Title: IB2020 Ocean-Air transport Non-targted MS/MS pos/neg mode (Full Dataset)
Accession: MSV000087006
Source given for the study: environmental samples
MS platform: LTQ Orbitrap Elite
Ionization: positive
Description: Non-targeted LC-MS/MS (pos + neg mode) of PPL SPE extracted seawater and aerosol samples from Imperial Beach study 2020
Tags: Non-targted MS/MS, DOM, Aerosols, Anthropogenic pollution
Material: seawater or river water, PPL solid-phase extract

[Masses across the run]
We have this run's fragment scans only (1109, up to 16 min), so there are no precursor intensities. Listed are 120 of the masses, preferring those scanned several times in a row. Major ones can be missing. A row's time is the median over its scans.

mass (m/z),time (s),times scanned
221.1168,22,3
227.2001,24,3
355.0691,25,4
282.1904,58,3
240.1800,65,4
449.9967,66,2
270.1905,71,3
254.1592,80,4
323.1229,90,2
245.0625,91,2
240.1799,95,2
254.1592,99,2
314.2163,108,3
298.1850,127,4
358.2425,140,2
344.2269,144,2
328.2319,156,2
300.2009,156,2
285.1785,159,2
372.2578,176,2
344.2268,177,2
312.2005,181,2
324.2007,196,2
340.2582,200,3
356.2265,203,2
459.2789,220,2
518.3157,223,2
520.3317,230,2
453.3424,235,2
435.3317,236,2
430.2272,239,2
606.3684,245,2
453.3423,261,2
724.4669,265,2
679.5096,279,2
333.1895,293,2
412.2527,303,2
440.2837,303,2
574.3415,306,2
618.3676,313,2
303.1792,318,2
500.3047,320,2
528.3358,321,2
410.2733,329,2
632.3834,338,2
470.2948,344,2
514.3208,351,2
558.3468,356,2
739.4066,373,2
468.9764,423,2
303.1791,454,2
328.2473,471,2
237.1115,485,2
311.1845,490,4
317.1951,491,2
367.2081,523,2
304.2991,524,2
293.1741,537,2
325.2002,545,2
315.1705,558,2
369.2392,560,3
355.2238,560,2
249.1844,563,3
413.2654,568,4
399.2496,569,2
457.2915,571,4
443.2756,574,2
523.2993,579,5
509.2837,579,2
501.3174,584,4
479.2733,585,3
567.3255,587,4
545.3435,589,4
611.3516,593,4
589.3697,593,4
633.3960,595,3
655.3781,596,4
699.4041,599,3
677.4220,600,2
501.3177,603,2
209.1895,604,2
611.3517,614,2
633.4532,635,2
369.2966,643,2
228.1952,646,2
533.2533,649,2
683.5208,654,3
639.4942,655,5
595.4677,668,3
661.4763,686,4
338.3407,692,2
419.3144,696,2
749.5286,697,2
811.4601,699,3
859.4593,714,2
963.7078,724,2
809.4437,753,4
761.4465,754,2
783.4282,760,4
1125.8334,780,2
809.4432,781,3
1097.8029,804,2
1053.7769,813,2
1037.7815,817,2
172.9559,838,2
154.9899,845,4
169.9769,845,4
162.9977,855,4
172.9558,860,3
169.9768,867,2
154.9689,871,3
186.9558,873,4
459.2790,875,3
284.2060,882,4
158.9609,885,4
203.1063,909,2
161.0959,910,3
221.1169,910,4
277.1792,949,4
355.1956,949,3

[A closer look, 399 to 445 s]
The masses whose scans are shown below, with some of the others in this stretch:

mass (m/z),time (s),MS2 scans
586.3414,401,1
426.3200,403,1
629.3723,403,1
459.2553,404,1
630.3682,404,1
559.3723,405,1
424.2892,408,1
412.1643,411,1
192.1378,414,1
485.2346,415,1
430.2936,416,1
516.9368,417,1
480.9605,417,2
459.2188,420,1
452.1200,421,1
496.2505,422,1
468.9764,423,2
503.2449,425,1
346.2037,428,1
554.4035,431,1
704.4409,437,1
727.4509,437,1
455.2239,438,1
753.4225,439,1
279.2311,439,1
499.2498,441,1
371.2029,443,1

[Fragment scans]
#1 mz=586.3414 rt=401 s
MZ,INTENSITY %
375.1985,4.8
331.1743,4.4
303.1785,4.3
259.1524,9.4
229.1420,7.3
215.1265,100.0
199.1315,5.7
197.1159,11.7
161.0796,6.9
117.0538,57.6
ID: Ion C26H52NO13+, likely [M+NH4]+ of C26H48O13; structure open. Likely class: Carboxylic acids and derivatives.
Annotated peaks:
- 303.1785 C15H27O6+
- 259.1524 C13H23O5+
- 229.1420 C12H21O4+
- 215.1265 C11H19O4+
- 199.1315 C11H19O3+
- 197.1159 C11H17O3+
- 161.0796 C7H13O4+
- 117.0538 C5H9O3+

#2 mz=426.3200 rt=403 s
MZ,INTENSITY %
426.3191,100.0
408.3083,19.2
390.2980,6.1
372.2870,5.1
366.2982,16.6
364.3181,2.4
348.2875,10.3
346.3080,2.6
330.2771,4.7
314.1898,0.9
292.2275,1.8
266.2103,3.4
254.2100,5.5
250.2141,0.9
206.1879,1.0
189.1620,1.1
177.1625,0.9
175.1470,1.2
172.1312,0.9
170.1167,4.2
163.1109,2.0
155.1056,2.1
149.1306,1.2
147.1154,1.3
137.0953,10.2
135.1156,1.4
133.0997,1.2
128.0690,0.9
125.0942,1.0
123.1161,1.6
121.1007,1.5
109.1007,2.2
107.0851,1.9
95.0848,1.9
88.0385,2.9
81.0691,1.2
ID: Ion C24H44NO5+, likely [M+H]+ of C24H43NO5; structure open.
Annotated peaks:
- 426.3191 C24H44NO5+ (precursor)
- 408.3083 C24H42NO4+ (loss of H2O)
- 390.2980 C24H40NO3+ (loss of 2 H2O)
- 372.2870 C24H38NO2+ (loss of 3 H2O)
- 366.2982 C22H40NO3+ (loss of C2H4O2)
- 364.3181 C23H42NO2+ (loss of CH2O3)
- 348.2875 C22H38NO2+ (loss of C2H6O3)
- 346.3080 C23H40NO+ (loss of CH4O4)
- 330.2771 C22H36NO+
- 266.2103 C16H28NO2+
- 254.2100 C15H28NO2+
- 250.2141 C16H28NO+
- 189.1620 C14H21+
- 177.1625 C13H21+
- 175.1470 C13H19+
- 170.1167 C9H16NO2+
- 163.1109 C11H15O+
- 155.1056 C9H15O2+
- 147.1154 C11H15+
- 137.0953 C9H13O+
- 135.1156 C10H15+
- 133.0997 C10H13+
- 128.0690 C6H10NO2+
- 123.1161 C9H15+
- 121.1007 C9H13+
- 109.1007 C8H13+
- 107.0851 C8H11+
- 95.0848 C7H11+
- 88.0385 C3H6NO2+
- 81.0691 C6H9+

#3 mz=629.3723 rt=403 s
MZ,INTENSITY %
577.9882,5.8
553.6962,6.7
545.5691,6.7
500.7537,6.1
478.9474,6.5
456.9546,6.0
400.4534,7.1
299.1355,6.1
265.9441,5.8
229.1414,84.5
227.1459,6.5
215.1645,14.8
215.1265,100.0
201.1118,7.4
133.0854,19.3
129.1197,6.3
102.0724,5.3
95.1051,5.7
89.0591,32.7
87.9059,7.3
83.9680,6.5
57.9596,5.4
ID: [M+H]+ of C29H56O14; best candidate, uncertain: C#CCOCCOCCOCCOCCOCCOCCOCCOCCOCCOCCOCCOCCOCCO.
Structure candidates for C29H56O14 [M+H]+, most likely first:
- C#CCOCCOCCOCCOCCOCCOCCOCCOCCOCCOCCOCCOCCOCCO: 61%
- not listed: 39%
Annotated peaks:
- 229.1414 C12H21O4+
- 215.1265 C11H19O4+
- 201.1118 C10H17O4+
- 133.0854 C6H13O3+
- 89.0591 C4H9O2+

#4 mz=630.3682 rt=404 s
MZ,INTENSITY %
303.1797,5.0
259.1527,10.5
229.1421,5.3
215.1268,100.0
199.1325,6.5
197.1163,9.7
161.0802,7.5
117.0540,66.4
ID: Ion C28H56NO14+, likely [M+NH4]+ of C28H52O14; structure open. Likely class: Carboxylic acids and derivatives.
Structure candidates for C28H52O14 [M+NH4]+, most likely first:
- COC(=O)COCCOCCOCCOCCOCCOCCOCCOCCOC(=O)CCCCCCCC(=O)O (in silico): 13%
- not listed: 87%
Annotated peaks:
- 303.1797 C15H27O6+
- 259.1527 C13H23O5+
- 229.1421 C12H21O4+
- 215.1268 C11H19O4+
- 199.1325 C11H19O3+
- 197.1163 C11H17O3+
- 161.0802 C7H13O4+
- 117.0540 C5H9O3+

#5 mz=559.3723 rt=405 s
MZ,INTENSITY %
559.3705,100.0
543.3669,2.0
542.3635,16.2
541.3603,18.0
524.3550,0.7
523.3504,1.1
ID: Best ion formula, uncertain: C32H51N2O6+.

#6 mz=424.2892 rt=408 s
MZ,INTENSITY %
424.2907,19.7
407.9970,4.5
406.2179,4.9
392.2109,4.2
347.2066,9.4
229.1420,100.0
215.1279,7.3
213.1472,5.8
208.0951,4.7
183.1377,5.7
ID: Ranked ion formulas (unconfirmed): C20H42NO8+, score 0.49.

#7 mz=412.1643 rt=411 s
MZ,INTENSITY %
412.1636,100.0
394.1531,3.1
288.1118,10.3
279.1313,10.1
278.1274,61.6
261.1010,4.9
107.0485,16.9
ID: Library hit: Coelenteramide; C25H21N3O3; [M+H]+; O=C(Cc1ccc(O)cc1)Nc1ncc(-c2ccc(O)cc2)nc1Cc1ccccc1.
Annotated peaks:
- 412.1636 C25H22N3O3+ (precursor)
- 394.1531 C25H20N3O2+ (loss of H2O)
- 288.1118 C18H14N3O+
- 278.1274 C17H16N3O+ (piece *Nc1ncc(-c2ccc(O)cc2)nc1Cc1ccccc1)
- 261.1010 C17H13N2O+ (piece *c1ncc(-c2ccc(O)cc2)nc1Cc1ccccc1)
- 107.0485 C7H7O+ hydroxybenzyl

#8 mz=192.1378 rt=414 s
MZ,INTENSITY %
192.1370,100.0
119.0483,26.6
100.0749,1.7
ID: Ion formula C12H18NO+; adduct and structure open.
Annotated peaks:
- 192.1370 C12H18NO+ (precursor)
- 119.0483 C8H7O+ (loss of C4H11N)
- 100.0749 C5H10NO+ (loss of C7H8)

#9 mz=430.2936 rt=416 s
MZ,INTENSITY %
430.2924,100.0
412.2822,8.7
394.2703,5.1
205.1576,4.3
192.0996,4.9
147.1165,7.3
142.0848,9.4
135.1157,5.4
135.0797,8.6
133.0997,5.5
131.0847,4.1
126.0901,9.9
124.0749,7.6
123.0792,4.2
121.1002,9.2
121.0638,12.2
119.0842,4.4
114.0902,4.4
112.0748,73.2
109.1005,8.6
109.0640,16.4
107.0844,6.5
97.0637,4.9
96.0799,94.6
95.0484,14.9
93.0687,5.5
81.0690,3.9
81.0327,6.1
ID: Ion formula C26H40NO4+; adduct and structure open.
Annotated peaks:
- 430.2924 C26H40NO4+ (precursor)
- 412.2822 C26H38NO3+ (loss of H2O)
- 394.2703 C26H36NO2+ (loss of 2 H2O)
- 205.1576 C14H21O+
- 147.1165 C11H15+
- 142.0848 C7H12NO2+
- 135.1157 C10H15+
- 135.0797 C9H11O+
- 133.0997 C10H13+
- 131.0847 C10H11+
- 126.0901 C7H12NO+
- 124.0749 C7H10NO+
- 123.0792 C8H11O+
- 121.1002 C9H13+
- 121.0638 C8H9O+
- 119.0842 C9H11+
- 114.0902 C6H12NO+
- 112.0748 C6H10NO+
- 109.1005 C8H13+
- 109.0640 C7H9O+
- 107.0844 C8H11+
- 97.0637 C6H9O+
- 96.0799 C6H10N+
- 95.0484 C6H7O+
- 93.0687 C7H9+
- 81.0690 C6H9+
- 81.0327 C5H5O+

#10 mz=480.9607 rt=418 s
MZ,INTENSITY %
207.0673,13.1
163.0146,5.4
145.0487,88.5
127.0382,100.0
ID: Fragments with one fitting formula: 145.0487 C6H9O4+, 127.0382 C6H7O3+.

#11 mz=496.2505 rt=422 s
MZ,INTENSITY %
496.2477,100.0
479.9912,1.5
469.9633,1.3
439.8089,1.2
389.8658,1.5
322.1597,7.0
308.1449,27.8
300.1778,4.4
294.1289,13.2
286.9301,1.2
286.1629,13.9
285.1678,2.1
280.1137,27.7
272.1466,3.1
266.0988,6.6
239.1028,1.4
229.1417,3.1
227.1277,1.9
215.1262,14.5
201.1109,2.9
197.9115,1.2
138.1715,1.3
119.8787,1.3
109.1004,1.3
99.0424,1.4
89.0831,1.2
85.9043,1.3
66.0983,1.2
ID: Best ion formula, uncertain: C23H39NNaO9+. This ion alone may not settle the call.
Annotated peaks:
- 496.2477 C23H39NNaO9+ (precursor)
- 322.1597 C15H25NNaO5+
- 308.1449 C14H23NNaO5+
- 300.1778 C15H26NO5+
- 294.1289 C13H21NNaO5+
- 286.1629 C14H24NO5+
- 285.1678 C15H25O5+
- 280.1137 C12H19NNaO5+
- 272.1466 C13H22NO5+
- 266.0988 C11H17NNaO5+
- 229.1417 C12H21O4+
- 215.1262 C11H19O4+
- 201.1109 C10H17O4+
- 109.1004 C8H13+

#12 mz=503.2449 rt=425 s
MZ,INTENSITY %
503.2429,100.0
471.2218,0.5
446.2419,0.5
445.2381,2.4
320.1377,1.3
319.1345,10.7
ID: Best ion formula, uncertain: C22H40NaO11+.
Annotated peaks:
- 503.2429 C22H40NaO11+ (precursor)
- 445.2381 C20H38NaO9+ (loss of C2H2O2)
- 319.1345 C12H24NaO8+

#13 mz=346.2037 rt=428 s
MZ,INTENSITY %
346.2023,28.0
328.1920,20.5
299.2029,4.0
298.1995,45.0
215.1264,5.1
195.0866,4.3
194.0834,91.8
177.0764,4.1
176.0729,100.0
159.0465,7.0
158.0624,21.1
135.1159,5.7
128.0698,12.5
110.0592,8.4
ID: Best ion formula, uncertain: C17H32NO4S+.
Annotated peaks:
- 346.2023 C17H32NO4S+ (precursor)
- 328.1920 C17H30NO3S+ (loss of H2O)
- 298.1995 C16H28NO4+ (loss of CH4S)
- 215.1264 C11H19O4+
- 194.0834 C7H16NO3S+
- 176.0729 C7H14NO2S+
- 159.0465 C7H11O2S+
- 158.0624 C7H12NOS+
- 135.1159 C10H15+
- 128.0698 C6H10NO2+
- 110.0592 C6H8NO+

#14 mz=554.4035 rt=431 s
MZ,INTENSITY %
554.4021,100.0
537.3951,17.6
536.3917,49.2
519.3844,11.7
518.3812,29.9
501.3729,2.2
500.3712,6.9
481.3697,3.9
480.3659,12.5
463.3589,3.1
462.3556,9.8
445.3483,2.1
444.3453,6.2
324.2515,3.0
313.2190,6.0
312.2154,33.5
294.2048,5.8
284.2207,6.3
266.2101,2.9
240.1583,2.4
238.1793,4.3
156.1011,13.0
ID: Ion C31H56NO7+, likely [M+H]+ of C31H55NO7; structure open.
Annotated peaks:
- 554.4021 C31H56NO7+ (precursor)
- 536.3917 C31H54NO6+ (loss of H2O)
- 518.3812 C31H52NO5+ (loss of 2 H2O)
- 500.3712 C31H50NO4+ (loss of 3 H2O)
- 480.3659 C28H50NO5+ (loss of C3H6O2)
- 462.3556 C28H48NO4+ (loss of C3H8O3)
- 444.3453 C28H46NO3+
- 324.2515 C19H34NO3+
- 312.2154 C17H30NO4+
- 294.2048 C17H28NO3+
- 284.2207 C16H30NO3+
- 266.2101 C16H28NO2+
- 240.1583 C13H22NO3+
- 238.1793 C14H24NO2+
- 156.1011 C8H14NO2+

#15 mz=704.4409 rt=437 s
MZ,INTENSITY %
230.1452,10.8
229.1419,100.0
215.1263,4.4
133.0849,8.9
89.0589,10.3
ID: Ion C32H66NO15+, likely [M+NH4]+ of C32H62O15; structure open. Likely class: Fatty Acyls.
Structure candidates for C32H62O15 [M+NH4]+, most likely first:
- COC(=O)CCCCCCCC(=O)OCCOCCOCCOCCOCCOCCOCCOCCOCCOCCOCCO (in silico): 16%
- not listed: 84%
Annotated peaks:
- 229.1419 C12H21O4+
- 215.1263 C11H19O4+
- 133.0849 C6H13O3+
- 89.0589 C4H9O2+

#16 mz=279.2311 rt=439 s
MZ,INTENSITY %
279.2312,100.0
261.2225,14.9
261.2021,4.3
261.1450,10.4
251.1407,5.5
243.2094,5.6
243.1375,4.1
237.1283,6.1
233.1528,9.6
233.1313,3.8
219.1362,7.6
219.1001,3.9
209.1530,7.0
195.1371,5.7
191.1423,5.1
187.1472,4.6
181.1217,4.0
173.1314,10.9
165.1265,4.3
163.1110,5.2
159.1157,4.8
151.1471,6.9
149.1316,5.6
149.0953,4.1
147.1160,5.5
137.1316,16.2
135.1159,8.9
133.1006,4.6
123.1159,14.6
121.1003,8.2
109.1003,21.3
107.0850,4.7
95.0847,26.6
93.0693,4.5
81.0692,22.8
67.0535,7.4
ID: Ion formula C18H31O2+; adduct and structure open. Likely class: Fatty Acyls.
Annotated peaks:
- 279.2312 C18H31O2+ (precursor)
- 243.2094 C18H27+ (loss of 2 H2O)
- 209.1530 C13H21O2+ (loss of C5H10)
- 195.1371 C12H19O2+ (loss of C6H12)
- 191.1423 C13H19O+ (loss of C5H12O)
- 181.1217 C11H17O2+ (loss of C7H14)
- 165.1265 C11H17O+
- 163.1110 C11H15O+
- 151.1471 C11H19+
- 149.1316 C11H17+
- 149.0953 C10H13O+
- 147.1160 C11H15+
- 137.1316 C10H17+
- 135.1159 C10H15+
- 133.1006 C10H13+
- 123.1159 C9H15+
- 121.1003 C9H13+
- 109.1003 C8H13+
- 107.0850 C8H11+
- 95.0847 C7H11+
- 93.0693 C7H9+
- 81.0692 C6H9+
- 67.0535 C5H7+

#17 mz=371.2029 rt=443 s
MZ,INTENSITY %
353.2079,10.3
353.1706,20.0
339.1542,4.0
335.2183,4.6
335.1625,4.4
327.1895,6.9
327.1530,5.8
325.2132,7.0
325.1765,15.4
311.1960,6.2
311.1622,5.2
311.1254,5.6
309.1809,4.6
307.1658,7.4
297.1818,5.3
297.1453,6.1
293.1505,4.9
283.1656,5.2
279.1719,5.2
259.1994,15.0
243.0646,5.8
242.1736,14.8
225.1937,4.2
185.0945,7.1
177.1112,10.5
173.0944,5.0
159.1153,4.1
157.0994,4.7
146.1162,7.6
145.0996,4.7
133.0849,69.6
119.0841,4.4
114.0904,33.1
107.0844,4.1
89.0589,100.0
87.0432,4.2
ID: Fragments with one fitting formula: 133.0849 C6H13O3+, 89.0589 C4H9O2+. Possible markers: 133.0849 (polyethylene glycol unit), 89.0589 (polyethylene glycol unit).

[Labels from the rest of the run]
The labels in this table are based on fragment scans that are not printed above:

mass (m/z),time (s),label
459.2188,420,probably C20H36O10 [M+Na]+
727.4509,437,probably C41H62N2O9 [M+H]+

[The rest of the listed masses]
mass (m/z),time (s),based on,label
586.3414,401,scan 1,probably C26H48O13 [M+NH4]+
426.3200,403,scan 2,probably C24H43NO5 [M+H]+
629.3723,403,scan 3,"tentatively C#CCOCCOCCOCCOCCOCCOCCOCCOCCOCCOCCOCCOCCOCCO, C29H56O14 [M+H]+, usually a lab contaminant"
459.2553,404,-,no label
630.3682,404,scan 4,probably C28H52O14 [M+NH4]+
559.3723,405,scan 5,tentatively C32H51N2O6+
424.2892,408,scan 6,no label
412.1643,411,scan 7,"putatively Coelenteramide, C25H21N3O3 [M+H]+"
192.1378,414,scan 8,C12H18NO+
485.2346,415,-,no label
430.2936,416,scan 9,C26H40NO4+
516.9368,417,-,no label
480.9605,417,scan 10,no label
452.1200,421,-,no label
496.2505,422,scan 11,tentatively C23H39NNaO9+
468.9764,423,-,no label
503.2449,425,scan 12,tentatively C22H40NaO11+
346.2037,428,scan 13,tentatively C17H32NO4S+
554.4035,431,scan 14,probably C31H55NO7 [M+H]+
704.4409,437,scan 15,probably C32H62O15 [M+NH4]+
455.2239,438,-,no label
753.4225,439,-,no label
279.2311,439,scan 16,C18H31O2+
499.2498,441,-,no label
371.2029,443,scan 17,no label